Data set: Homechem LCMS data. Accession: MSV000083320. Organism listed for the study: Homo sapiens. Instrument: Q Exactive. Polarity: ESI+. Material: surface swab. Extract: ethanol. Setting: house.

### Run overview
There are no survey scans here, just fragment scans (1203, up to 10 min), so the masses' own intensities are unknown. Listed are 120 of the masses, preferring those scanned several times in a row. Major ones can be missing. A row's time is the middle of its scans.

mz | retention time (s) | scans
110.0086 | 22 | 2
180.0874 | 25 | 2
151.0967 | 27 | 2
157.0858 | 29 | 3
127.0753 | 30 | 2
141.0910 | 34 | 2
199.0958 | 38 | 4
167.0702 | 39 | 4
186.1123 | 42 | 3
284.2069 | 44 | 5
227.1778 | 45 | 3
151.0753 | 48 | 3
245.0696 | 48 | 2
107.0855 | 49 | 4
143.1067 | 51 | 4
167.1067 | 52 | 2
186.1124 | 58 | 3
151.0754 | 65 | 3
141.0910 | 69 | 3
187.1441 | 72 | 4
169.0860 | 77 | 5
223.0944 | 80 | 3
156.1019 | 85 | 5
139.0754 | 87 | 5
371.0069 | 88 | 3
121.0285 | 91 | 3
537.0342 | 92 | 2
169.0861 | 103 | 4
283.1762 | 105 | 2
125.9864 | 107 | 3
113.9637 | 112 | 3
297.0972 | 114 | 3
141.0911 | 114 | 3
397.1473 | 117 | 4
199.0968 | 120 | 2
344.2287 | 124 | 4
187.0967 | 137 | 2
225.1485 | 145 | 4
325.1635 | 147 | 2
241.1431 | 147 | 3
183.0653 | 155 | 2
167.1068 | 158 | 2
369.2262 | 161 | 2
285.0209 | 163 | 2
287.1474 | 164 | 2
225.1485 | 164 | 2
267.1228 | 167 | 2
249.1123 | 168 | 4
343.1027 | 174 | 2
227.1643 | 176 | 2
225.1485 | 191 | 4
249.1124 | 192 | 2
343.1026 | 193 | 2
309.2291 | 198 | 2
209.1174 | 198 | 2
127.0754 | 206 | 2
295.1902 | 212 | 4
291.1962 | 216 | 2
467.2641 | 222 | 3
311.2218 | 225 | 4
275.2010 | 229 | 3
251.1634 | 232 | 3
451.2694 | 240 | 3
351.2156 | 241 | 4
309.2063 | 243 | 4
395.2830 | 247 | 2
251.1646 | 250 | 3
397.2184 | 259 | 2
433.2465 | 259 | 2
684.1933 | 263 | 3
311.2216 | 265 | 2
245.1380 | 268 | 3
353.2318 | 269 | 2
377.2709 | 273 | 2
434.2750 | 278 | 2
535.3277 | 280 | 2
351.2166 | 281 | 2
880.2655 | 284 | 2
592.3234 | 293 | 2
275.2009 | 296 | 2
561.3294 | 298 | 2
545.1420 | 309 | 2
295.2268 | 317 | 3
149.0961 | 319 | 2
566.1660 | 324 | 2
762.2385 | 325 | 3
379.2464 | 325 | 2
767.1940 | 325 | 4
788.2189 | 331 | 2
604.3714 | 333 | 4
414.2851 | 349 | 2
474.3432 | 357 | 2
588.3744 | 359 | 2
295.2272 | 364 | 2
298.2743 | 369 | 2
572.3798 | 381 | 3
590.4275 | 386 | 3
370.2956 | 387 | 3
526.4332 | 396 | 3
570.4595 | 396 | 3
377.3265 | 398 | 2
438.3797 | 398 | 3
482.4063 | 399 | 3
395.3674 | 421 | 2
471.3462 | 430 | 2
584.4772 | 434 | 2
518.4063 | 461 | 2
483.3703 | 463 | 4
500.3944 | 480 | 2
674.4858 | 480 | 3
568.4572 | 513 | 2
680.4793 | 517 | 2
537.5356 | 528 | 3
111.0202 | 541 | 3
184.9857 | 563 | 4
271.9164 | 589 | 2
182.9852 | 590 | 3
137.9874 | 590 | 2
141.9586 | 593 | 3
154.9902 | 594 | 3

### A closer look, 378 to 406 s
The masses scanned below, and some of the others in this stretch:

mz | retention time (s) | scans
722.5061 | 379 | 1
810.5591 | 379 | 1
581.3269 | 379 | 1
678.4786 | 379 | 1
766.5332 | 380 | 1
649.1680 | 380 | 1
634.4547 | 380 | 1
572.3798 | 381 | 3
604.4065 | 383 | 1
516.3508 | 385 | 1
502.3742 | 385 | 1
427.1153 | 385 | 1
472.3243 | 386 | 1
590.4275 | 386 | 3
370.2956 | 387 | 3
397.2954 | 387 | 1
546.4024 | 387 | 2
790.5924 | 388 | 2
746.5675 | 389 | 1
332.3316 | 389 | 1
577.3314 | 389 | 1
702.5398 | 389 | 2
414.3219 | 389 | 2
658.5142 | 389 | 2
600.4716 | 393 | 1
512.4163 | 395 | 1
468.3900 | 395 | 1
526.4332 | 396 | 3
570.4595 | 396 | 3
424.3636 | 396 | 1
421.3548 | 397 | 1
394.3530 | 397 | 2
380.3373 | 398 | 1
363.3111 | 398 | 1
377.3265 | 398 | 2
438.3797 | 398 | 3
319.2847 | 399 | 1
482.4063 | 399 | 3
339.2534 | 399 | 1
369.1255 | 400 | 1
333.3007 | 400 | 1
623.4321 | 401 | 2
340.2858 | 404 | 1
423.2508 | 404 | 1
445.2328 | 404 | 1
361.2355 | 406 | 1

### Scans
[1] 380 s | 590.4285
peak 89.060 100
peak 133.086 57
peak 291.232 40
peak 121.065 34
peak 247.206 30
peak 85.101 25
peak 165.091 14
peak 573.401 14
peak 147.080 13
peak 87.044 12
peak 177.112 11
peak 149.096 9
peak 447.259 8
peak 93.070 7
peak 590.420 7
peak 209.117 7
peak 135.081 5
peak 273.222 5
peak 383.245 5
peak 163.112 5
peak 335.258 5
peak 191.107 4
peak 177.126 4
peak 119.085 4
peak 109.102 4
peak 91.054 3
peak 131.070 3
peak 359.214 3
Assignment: [M+NH4]+ of C31H56O9; a weak lead is CCCCCCCCCc1ccc(OCCOCCOCCOCCOCCOCCOCCOCCO)cc1 or something close to it. Confidence 0.52.
Chance of each structure for C31H56O9 [M+NH4]+:
0.30 CCCCCCCCCc1ccc(OCCOCCOCCOCCOCCOCCOCCOCCO)cc1
0.20 CCCCCCC(C)(C)c1ccc(OCCOCCOCCOCCOCCOCCOCCOCCO)cc1
0.50 other
Peak assignments:
m/z 85.101 C6H13+
m/z 87.044 C4H7O2+
m/z 93.070 C7H9+
m/z 119.085 C9H11+
m/z 121.065 C8H9O+
m/z 135.081 C9H11O+
m/z 147.080 C10H11O+
m/z 149.096 C10H13O+
m/z 163.112 C11H15O+
m/z 165.091 C10H13O2+
m/z 191.107 C12H15O2+
m/z 209.117 C12H17O3+
m/z 247.206 C17H27O+
m/z 273.222 C19H29O+
m/z 291.232 C19H31O2+
m/z 447.259 C22H39O9+ (C9H21N lost)
m/z 573.401 C31H57O9+ (NH3 lost)
m/z 590.420 C31H60NO9+ precursor

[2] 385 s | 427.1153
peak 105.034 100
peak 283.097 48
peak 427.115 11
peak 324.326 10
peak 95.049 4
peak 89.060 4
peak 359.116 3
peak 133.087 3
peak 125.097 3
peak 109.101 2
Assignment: Tentatively Glyceryl tribenzoate, O=C(OCC(COC(=O)c1ccccc1)OC(=O)c1ccccc1)c1ccccc1 (C24H20O6, [M+Na]+). Confidence 0.56. Class: Benzene and substituted derivatives.
Chance of each structure for C24H20O6 [M+Na]+:
0.56 Glyceryl tribenzoate, O=C(OCC(COC(=O)c1ccccc1)OC(=O)c1ccccc1)c1ccccc1
0.06 CC1=C(C)C(=O)C(COC(=O)c2ccccc2)=C(COC(=O)c2ccccc2)C1=O
0.04 3,3-dibenzoyloxypropyl benzoate, O=C(OCCC(OC(=O)c1ccccc1)OC(=O)c1ccccc1)c1ccccc1
0.34 other
Peak assignments:
m/z 105.034 C7H5O+
m/z 283.097 C17H15O4+ (C7H5NaO2 lost)
m/z 427.115 C24H20NaO6+ precursor

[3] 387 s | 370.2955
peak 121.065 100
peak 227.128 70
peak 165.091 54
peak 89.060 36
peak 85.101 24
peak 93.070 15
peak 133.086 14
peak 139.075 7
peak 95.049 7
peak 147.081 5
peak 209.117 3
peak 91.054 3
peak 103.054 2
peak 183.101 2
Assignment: Ion C21H40NO4+, likely [M+NH4]+ of C21H36O4; structure open. Confidence 0.99.
Chance of each structure for C21H36O4 [M+NH4]+:
0.29 CCCCCCC(C)(C)c1ccc(OCCOCCOCCO)cc1
0.71 other
Peak assignments:
m/z 85.101 C6H13+
m/z 93.070 C7H9+
m/z 95.049 C6H7O+
m/z 121.065 C8H9O+
m/z 139.075 C8H11O2+
m/z 147.081 C10H11O+
m/z 165.091 C10H13O2+
m/z 227.128 C12H19O4+ (C9H21N lost)

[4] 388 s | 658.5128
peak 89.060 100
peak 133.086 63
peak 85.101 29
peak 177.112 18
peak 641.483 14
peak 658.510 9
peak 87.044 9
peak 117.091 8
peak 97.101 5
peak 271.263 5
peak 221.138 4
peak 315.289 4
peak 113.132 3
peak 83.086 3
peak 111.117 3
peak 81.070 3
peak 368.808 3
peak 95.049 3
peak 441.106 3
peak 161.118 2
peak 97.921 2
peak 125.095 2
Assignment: [M+NH4]+ of C33H68O11; a weak lead is C13-Alcohol-10-ethoxylate, CCCCCCCCCCCCCOCCOCCOCCOCCOCCOCCOCCOCCOCCOCCO or something close to it. Confidence 0.52. Class: Organooxygen compounds.
Chance of each structure for C33H68O11 [M+NH4]+:
0.41 C13-Alcohol-10-ethoxylate, CCCCCCCCCCCCCOCCOCCOCCOCCOCCOCCOCCOCCOCCOCCO
0.05 CC(C)CCCCCCCCCCOCCOCCOCCOCCOCCOCCOCCOCCOCCOCCO
0.54 other
Peak assignments:
m/z 85.101 C6H13+
m/z 87.044 C4H7O2+
m/z 89.060 C4H9O2+
m/z 97.101 C7H13+
m/z 117.091 C6H13O2+
m/z 133.086 C6H13O3+
m/z 177.112 C8H17O4+
m/z 271.263 C17H35O2+
m/z 641.483 C33H69O11+ (NH3 lost)
m/z 658.510 C33H72NO11+ precursor

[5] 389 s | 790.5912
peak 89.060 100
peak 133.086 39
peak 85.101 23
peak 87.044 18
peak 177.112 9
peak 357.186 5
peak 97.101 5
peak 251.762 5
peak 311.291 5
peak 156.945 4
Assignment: Ion C39H84NO14+, likely [M+NH4]+ of C39H80O14; structure open. Confidence 0.82.
Chance of each structure for C39H80O14 [M+NH4]+:
0.45 CCCCCCCCCCCCCOCCOCCOCCOCCOCCOCCOCCOCCOCCOCCOCCOCCOCCO
0.05 CC(C)CCCCCCCCCCOCCOCCOCCOCCOCCOCCOCCOCCOCCOCCOCCOCCOCCO
0.50 other
Peak assignments:
m/z 85.101 C6H13+
m/z 87.044 C4H7O2+
m/z 89.060 C4H9O2+
m/z 97.101 C7H13+
m/z 133.086 C6H13O3+
m/z 177.112 C8H17O4+

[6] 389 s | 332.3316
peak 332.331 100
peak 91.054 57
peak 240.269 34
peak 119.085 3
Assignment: The ion is C23H42N+. Confidence 1.00.
Peak assignments:
m/z 91.054 C7H7+
m/z 119.085 C9H11+
m/z 240.269 C16H34N+ (C7H8 lost)
m/z 332.331 C23H42N+ precursor

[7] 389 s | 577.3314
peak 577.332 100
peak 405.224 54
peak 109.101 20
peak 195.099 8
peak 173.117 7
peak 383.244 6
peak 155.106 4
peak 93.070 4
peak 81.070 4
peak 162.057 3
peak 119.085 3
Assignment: Fragments with one fitting formula: 155.106 C9H15O2+, 119.085 C9H11+, 109.101 C8H13+, 93.070 C7H9+, 81.070 C6H9+. Formula: undetermined. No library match.

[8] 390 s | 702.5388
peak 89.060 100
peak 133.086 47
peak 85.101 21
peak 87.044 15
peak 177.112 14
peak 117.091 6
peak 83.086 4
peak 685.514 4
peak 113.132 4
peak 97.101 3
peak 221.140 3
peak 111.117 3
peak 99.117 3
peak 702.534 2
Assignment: Ion C35H76NO12+, likely [M+NH4]+ of C35H72O12; structure open. Confidence 0.80.
Chance of each structure for C35H72O12 [M+NH4]+:
0.47 CCCCCCCCCCCCCOCCOCCOCCOCCOCCOCCOCCOCCOCCOCCOCCO
0.04 CC(C)CCCCCCCCCCOCCOCCOCCOCCOCCOCCOCCOCCOCCOCCOCCO
0.49 other
Peak assignments:
m/z 83.086 C6H11+
m/z 85.101 C6H13+
m/z 87.044 C4H7O2+
m/z 89.060 C4H9O2+
m/z 117.091 C6H13O2+
m/z 133.086 C6H13O3+
m/z 177.112 C8H17O4+
m/z 702.534 C35H76NO12+ precursor

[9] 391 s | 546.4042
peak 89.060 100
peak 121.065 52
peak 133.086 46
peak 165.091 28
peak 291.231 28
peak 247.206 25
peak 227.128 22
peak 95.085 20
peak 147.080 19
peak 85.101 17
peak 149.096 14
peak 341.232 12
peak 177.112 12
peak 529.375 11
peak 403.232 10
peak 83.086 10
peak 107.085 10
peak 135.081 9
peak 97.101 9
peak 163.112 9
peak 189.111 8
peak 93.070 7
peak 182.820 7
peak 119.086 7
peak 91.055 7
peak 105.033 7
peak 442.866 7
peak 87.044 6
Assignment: Best ion formula, uncertain: C30H52N5O4+. This spectrum alone may not be enough to confirm it. Confidence 0.55.
Chance of each structure for C30H51N5O4 [M+H]+:
0.24 CNC(C(=O)NC(C(=O)N(C)C(C(=O)NC(C(=O)NCCc1ccccc1)C(C)C)C(C)C)C(C)C)C(C)C
0.04 Rhabdopeptide K, CNC(C(=O)NC(C(=O)NC(C(=O)N(C)C(C(=O)NCCc1ccccc1)C(C)C)C(C)C)C(C)C)C(C)C
0.72 other
Peak assignments:
m/z 83.086 C6H11+
m/z 85.101 C6H13+
m/z 87.044 C4H7O2+
m/z 91.055 C7H7+
m/z 93.070 C7H9+
m/z 95.085 C7H11+
m/z 97.101 C7H13+
m/z 105.033 C7H5O+
m/z 107.085 C8H11+
m/z 119.086 C9H11+
m/z 121.065 C8H9O+
m/z 135.081 C9H11O+
m/z 147.080 C10H11O+
m/z 149.096 C10H13O+
m/z 163.112 C11H15O+
m/z 165.091 C10H13O2+
m/z 227.128 C12H19O4+
m/z 247.206 C17H27O+
m/z 291.231 C17H29N3O+•
m/z 341.232 C20H29N4O+
m/z 529.375 C30H49N4O4+ (NH3 lost)

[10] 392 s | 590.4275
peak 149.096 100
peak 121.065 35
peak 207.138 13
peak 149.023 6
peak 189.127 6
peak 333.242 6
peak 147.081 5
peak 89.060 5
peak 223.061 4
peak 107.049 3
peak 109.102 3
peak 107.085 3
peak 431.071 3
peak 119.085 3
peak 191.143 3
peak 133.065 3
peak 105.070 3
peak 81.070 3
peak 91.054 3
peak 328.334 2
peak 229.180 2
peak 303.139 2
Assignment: Best ion formula, uncertain: C31H60NO9+. Confidence 0.71.
Chance of each structure for C31H56O9 [M+NH4]+:
0.27 CCCCCCCCCc1ccc(OCCOCCOCCOCCOCCOCCOCCOCCO)cc1
0.05 CCCCCCCCCc1ccccc1OCCOCCOCCOCCOCCOCCOCCOCCO
0.04 CCCCCCC(C)(C)c1ccc(OCCOCCOCCOCCOCCOCCOCCOCCO)cc1
0.64 other
Peak assignments:
m/z 121.065 C8H9O+
m/z 147.081 C10H11O+
m/z 149.023 C8H5O3+
m/z 149.096 C10H13O+
m/z 189.127 C13H17O+
m/z 207.138 C13H19O2+

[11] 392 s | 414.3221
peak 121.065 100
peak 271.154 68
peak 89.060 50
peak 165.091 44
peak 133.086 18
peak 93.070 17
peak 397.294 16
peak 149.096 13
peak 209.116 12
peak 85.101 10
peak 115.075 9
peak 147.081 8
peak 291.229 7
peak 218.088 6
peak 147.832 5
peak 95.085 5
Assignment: Ion C23H44NO5+, likely [M+NH4]+ of C23H40O5; structure open. Confidence 0.98.
Peak assignments:
m/z 85.101 C6H13+
m/z 93.070 C7H9+
m/z 95.085 C7H11+
m/z 115.075 C6H11O2+
m/z 121.065 C8H9O+
m/z 147.081 C10H11O+
m/z 149.096 C10H13O+
m/z 165.091 C10H13O2+
m/z 271.154 C14H23O5+ (C9H21N lost)
m/z 397.294 C23H41O5+ (NH3 lost)

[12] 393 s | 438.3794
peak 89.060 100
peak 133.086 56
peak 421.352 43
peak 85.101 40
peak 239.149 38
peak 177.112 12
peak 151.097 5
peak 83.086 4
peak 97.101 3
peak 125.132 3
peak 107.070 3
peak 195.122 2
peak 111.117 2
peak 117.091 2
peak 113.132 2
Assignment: Ion C23H52NO6+, likely [M+NH4]+ of C23H48O6; structure open. Confidence 0.98. Class: Organooxygen compounds.
Peak assignments:
m/z 85.101 C6H13+
m/z 151.097 C6H15O4+
m/z 239.149 C10H23O6+ (C13H29N lost)
m/z 421.352 C23H49O6+ (NH3 lost)

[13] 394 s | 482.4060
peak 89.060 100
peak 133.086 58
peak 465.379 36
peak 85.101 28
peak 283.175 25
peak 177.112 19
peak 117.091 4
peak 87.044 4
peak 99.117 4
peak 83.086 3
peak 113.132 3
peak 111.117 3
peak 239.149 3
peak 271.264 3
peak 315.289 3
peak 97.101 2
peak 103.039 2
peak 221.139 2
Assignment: Ion C25H56NO7+, likely [M+NH4]+ of C25H52O7; structure open. Confidence 0.99.
Peak assignments:
m/z 85.101 C6H13+
m/z 117.091 C6H13O2+
m/z 283.175 C12H27O7+ (C13H29N lost)
m/z 465.379 C25H53O7+ (NH3 lost)

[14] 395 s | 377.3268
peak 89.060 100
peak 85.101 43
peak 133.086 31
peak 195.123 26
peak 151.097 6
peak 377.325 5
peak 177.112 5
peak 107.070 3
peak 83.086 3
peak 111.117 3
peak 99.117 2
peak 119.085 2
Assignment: The ion is C21H45O5+. Confidence 1.00. Class: Organooxygen compounds.
Peak assignments:
m/z 85.101 C6H13+
m/z 151.097 C6H15O4+
m/z 195.123 C8H19O5+ (C13H26 lost)
m/z 377.325 C21H45O5+ precursor

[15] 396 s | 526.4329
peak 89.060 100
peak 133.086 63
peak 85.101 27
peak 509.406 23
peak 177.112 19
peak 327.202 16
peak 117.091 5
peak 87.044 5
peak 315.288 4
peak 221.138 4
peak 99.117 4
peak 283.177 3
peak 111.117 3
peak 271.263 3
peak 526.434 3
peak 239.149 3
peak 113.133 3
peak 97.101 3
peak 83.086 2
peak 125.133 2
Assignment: Ion C27H60NO8+, likely [M+NH4]+ of C27H56O8; structure open. Confidence 0.96. Class: Organooxygen compounds.
Chance of each structure for C27H56O8 [M+NH4]+:
0.19 CCCCCCCCCCCCCOCCOCCOCCOCCOCCOCCOCCO
0.10 CCCCCCCCCCCC(C)OCCOCCOCCOCCOCCOCCOCCO (in silico)
0.71 other
Peak assignments:
m/z 85.101 C6H13+
m/z 87.044 C4H7O2+
m/z 117.091 C6H13O2+
m/z 327.202 C14H31O8+ (C13H29N lost)
m/z 509.406 C27H57O8+ (NH3 lost)
m/z 526.434 C27H60NO8+ precursor

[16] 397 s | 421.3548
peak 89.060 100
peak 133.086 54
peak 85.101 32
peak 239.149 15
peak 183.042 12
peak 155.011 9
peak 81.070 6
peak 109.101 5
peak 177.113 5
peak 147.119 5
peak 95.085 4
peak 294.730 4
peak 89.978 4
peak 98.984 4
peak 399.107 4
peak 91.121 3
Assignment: Appears at about the same time as scan 12, and the two masses fit one molecule, C23H48O6, as [M+NH4]+ there and [M+H]+ here. That would make the ion C23H49O6+.
Peak assignments:
m/z 81.070 C6H9+
m/z 85.101 C6H13+
m/z 95.085 C7H11+
m/z 109.101 C8H13+
m/z 239.149 C10H23O6+ (C13H26 lost)

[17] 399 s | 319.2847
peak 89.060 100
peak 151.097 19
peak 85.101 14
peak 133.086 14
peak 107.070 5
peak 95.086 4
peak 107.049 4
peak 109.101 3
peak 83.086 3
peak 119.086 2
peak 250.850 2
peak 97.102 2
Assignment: Level 3: C18H38O4 | [M+H]+ | Triethylene Glycol Monododecyl Ether or isomer | CCCCCCCCCCCCOCCOCCOCCO Chain, branch and double-bond positions are not determined.
Peak assignments:
m/z 85.101 C6H13+
m/z 97.102 C7H13+
m/z 107.070 C4H11O3+
m/z 151.097 C6H15O4+ (C12H24 lost)

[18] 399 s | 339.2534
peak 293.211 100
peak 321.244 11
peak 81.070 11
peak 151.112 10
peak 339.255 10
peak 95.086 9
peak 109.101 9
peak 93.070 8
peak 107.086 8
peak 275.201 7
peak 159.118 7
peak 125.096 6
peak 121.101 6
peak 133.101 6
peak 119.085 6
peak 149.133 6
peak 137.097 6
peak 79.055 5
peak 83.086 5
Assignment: The ion is C20H35O4+. Confidence 1.00.
Peak assignments:
m/z 79.055 C6H7+
m/z 81.070 C6H9+
m/z 83.086 C6H11+
m/z 93.070 C7H9+
m/z 95.086 C7H11+
m/z 107.086 C8H11+
m/z 109.101 C8H13+
m/z 119.085 C9H11+
m/z 121.101 C9H13+
m/z 125.096 C8H13O+
m/z 133.101 C10H13+
m/z 137.097 C9H13O+
m/z 149.133 C11H17+ (C9H18O4 lost)
m/z 151.112 C10H15O+ (C10H20O3 lost)
m/z 159.118 C12H15+
m/z 275.201 C18H27O2+
m/z 293.211 C18H29O3+ (C2H6O lost)
m/z 321.244 C20H33O3+ (H2O lost)
m/z 339.255 C20H35O4+ precursor

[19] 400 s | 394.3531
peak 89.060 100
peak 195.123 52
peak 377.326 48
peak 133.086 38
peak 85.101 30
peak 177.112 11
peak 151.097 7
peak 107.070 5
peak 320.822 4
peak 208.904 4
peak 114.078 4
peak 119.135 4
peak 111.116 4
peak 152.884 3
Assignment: Ion C21H48NO5+, likely [M+NH4]+ of C21H44O5; structure open. Confidence 0.94. Class: Organooxygen compounds.
Chance of each structure for C21H44O5 [M+NH4]+:
0.13 2-[2-[2-(2-tridecoxyethoxy)ethoxy]ethoxy]ethanol, CCCCCCCCCCCCCOCCOCCOCCOCCO
0.06 2-[2-[2-(2-tridecan-7-yloxyethoxy)ethoxy]ethoxy]ethanol, CCCCCCC(CCCCCC)OCCOCCOCCOCCO
0.04 CCCCCCCCCCCC(C)OCCOCCOCCOCCO (in silico)
0.77 other
Peak assignments:
m/z 85.101 C6H13+
m/z 107.070 C4H11O3+
m/z 151.097 C6H15O4+
m/z 195.123 C8H19O5+ (C13H29N lost)
m/z 377.326 C21H45O5+ (NH3 lost)

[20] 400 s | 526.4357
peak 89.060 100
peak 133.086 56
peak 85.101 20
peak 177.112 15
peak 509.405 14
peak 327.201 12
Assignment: Fragments with one fitting formula: 133.086 C6H13O3+, 89.060 C4H9O2+, 85.101 C6H13+. Commonly read as 133.086 (polyethylene glycol unit), 89.060 (polyethylene glycol unit), though other structures fit. Formula: undetermined. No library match.

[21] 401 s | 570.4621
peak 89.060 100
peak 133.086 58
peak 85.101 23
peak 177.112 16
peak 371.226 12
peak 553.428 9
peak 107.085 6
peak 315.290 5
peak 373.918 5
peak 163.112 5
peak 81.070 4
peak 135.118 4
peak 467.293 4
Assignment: Fragments with one fitting formula: 163.112 C11H15O+, 133.086 C6H13O3+, 107.085 C8H11+, 89.060 C4H9O2+, 85.101 C6H13+. Commonly read as 133.086 (polyethylene glycol unit), 89.060 (polyethylene glycol unit), though other structures fit. Formula: undetermined. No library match.

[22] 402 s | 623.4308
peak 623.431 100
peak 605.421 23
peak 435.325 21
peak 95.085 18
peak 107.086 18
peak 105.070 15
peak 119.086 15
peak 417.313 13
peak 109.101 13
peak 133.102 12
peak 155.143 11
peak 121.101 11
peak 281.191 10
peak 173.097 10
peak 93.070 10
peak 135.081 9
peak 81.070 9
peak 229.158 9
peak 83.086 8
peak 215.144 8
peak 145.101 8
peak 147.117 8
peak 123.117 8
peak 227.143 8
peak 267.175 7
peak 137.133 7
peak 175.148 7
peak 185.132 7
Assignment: The ion is C39H59O6+. Confidence 0.96.
Peak assignments:
m/z 81.070 C6H9+
m/z 83.086 C6H11+
m/z 93.070 C7H9+
m/z 95.085 C7H11+
m/z 105.070 C8H9+
m/z 107.086 C8H11+
m/z 109.101 C8H13+
m/z 119.086 C9H11+
m/z 121.101 C9H13+
m/z 123.117 C9H15+
m/z 133.102 C10H13+
m/z 135.081 C9H11O+
m/z 137.133 C10H17+
m/z 145.101 C11H13+
m/z 147.117 C11H15+
m/z 155.143 C10H19O+
m/z 173.097 C12H13O+
m/z 175.148 C13H19+
m/z 185.132 C14H17+
m/z 215.144 C15H19O+
m/z 227.143 C16H19O+
m/z 229.158 C16H21O+
m/z 267.175 C19H23O+
m/z 281.191 C20H25O+
m/z 435.325 C30H43O2+ (C9H16O4 lost)
m/z 605.421 C39H57O5+ (H2O lost)
m/z 623.431 C39H59O6+ precursor

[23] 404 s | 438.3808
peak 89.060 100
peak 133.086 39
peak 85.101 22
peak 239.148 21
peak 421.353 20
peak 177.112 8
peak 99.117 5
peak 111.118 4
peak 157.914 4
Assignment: Ion C23H52NO6+, likely [M+NH4]+ of C23H48O6; structure open. This scan alone may not settle the call. Confidence 0.77.
Chance of each structure for C23H48O6 [M+NH4]+:
0.21 2-[2-[2-[2-(2-tridecoxyethoxy)ethoxy]ethoxy]ethoxy]ethanol, CCCCCCCCCCCCCOCCOCCOCCOCCOCCO
0.79 other
Peak assignments:
m/z 85.101 C6H13+
m/z 99.117 C7H15+
m/z 111.118 C8H15+
m/z 239.148 C10H23O6+ (C13H29N lost)
m/z 421.353 C23H49O6+ (NH3 lost)

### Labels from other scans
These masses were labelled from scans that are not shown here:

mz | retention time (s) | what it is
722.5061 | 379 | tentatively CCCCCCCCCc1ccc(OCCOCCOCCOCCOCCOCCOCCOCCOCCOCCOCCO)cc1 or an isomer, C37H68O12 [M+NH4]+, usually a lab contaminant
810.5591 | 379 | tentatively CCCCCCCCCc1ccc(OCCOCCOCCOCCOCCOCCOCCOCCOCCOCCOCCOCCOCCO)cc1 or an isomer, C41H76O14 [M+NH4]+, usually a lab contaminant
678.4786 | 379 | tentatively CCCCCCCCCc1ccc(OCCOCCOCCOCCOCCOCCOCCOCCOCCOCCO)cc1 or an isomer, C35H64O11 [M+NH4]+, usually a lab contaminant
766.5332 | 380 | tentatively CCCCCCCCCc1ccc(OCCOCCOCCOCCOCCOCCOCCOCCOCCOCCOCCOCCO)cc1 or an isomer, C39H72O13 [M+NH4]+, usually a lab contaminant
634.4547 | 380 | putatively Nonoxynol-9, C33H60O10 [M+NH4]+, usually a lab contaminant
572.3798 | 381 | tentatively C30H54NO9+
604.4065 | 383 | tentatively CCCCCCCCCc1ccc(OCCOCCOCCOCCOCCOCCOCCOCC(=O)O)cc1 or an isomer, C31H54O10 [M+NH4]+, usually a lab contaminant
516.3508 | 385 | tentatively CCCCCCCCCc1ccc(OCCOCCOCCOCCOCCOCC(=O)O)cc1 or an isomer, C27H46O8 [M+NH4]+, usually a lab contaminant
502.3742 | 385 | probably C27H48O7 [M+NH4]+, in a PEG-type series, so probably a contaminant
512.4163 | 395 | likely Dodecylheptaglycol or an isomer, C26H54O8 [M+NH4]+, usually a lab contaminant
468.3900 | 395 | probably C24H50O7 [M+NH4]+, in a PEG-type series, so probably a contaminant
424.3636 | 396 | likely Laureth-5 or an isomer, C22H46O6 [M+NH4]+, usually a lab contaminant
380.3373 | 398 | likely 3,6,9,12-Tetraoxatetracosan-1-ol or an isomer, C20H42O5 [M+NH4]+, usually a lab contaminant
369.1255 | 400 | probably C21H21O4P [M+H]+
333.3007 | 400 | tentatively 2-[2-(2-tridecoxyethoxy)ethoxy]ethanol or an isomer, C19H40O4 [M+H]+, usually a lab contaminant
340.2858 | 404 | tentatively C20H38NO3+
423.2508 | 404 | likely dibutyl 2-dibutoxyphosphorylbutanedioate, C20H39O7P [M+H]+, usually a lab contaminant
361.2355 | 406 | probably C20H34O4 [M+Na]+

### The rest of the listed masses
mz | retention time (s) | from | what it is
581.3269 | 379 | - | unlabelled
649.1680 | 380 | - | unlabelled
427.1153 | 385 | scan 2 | tentatively Glyceryl tribenzoate, C24H20O6 [M+Na]+
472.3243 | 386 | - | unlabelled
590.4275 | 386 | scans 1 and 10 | tentatively CCCCCCCCCc1ccc(OCCOCCOCCOCCOCCOCCOCCOCCO)cc1 or an isomer, C31H56O9 [M+NH4]+, usually a lab contaminant
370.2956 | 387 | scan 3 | probably C21H36O4 [M+NH4]+, in a PEG-type series, so probably a contaminant
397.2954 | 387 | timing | probably [M+H]+ of the molecule that gives 414.3219 (C23H40O5), in a PEG-type series, so probably a contaminant
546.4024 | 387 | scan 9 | tentatively C30H52N5O4+
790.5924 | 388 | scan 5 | probably C39H80O14 [M+NH4]+
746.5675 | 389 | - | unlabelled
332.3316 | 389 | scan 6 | C23H42N+
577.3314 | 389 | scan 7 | unlabelled
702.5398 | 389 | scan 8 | probably C35H72O12 [M+NH4]+
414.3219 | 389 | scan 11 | probably C23H40O5 [M+NH4]+, in a PEG-type series, so probably a contaminant
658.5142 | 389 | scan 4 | tentatively C13-Alcohol-10-ethoxylate or an isomer, C33H68O11 [M+NH4]+, usually a lab contaminant
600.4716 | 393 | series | likely an ethoxylated polymer, one of a series 44.026 Da apart in neutral mass
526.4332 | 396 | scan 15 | probably C27H56O8 [M+NH4]+, in a PEG-type series, so probably a contaminant
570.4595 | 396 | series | likely an ethoxylated polymer, one of a series 44.026 Da apart in neutral mass
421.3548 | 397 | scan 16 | probably C23H48O6 [M+H]+
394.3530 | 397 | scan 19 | probably C21H44O5 [M+NH4]+, in a PEG-type series, so probably a contaminant
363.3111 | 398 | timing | probably [M+H]+ of the molecule that gives 380.3373 (likely 3,6,9,12-Tetraoxatetracosan-1-ol or an isomer), usually a lab contaminant
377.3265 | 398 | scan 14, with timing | probably [M+H]+ of the molecule that gives 394.3530 (C21H44O5), in a PEG-type series, so probably a contaminant
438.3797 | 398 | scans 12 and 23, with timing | probably [M+NH4]+ of the molecule that gives 421.3548 (C23H48O6)
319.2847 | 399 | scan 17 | tentatively Triethylene Glycol Monododecyl Ether or an isomer, C18H38O4 [M+H]+, usually a lab contaminant
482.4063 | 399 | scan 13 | probably C25H52O7 [M+NH4]+, in a PEG-type series, so probably a contaminant
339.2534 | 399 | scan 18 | C20H35O4+
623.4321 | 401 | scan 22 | C39H59O6+
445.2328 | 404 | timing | probably [M+Na]+ of the molecule that gives 423.2508 (likely dibutyl 2-dibutoxyphosphorylbutanedioate), usually a lab contaminant

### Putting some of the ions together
- At 389 s, 2 masses probably come from one molecule, C23H40O5, in a PEG-type series, so probably a contaminant: 414.3219 [M+NH4]+ and 397.2954 [M+H]+.
- At 397 s, 2 masses probably come from one molecule, C23H48O6: 421.3548 [M+H]+ and 438.3797 [M+NH4]+.
- At 397 s, 2 masses probably come from one molecule, C21H44O5, in a PEG-type series, so probably a contaminant: 394.3530 [M+NH4]+ and 377.3265 [M+H]+.
- At 398 s, 2 masses probably come from one molecule, likely 3,6,9,12-Tetraoxatetracosan-1-ol or an isomer (C20H42O5), usually a lab contaminant: 380.3373 [M+NH4]+ and 363.3111 [M+H]+.
- At 404 s, 2 masses probably come from one molecule, likely dibutyl 2-dibutoxyphosphorylbutanedioate (C20H39O7P), usually a lab contaminant: 423.2508 [M+H]+ and 445.2328 [M+Na]+.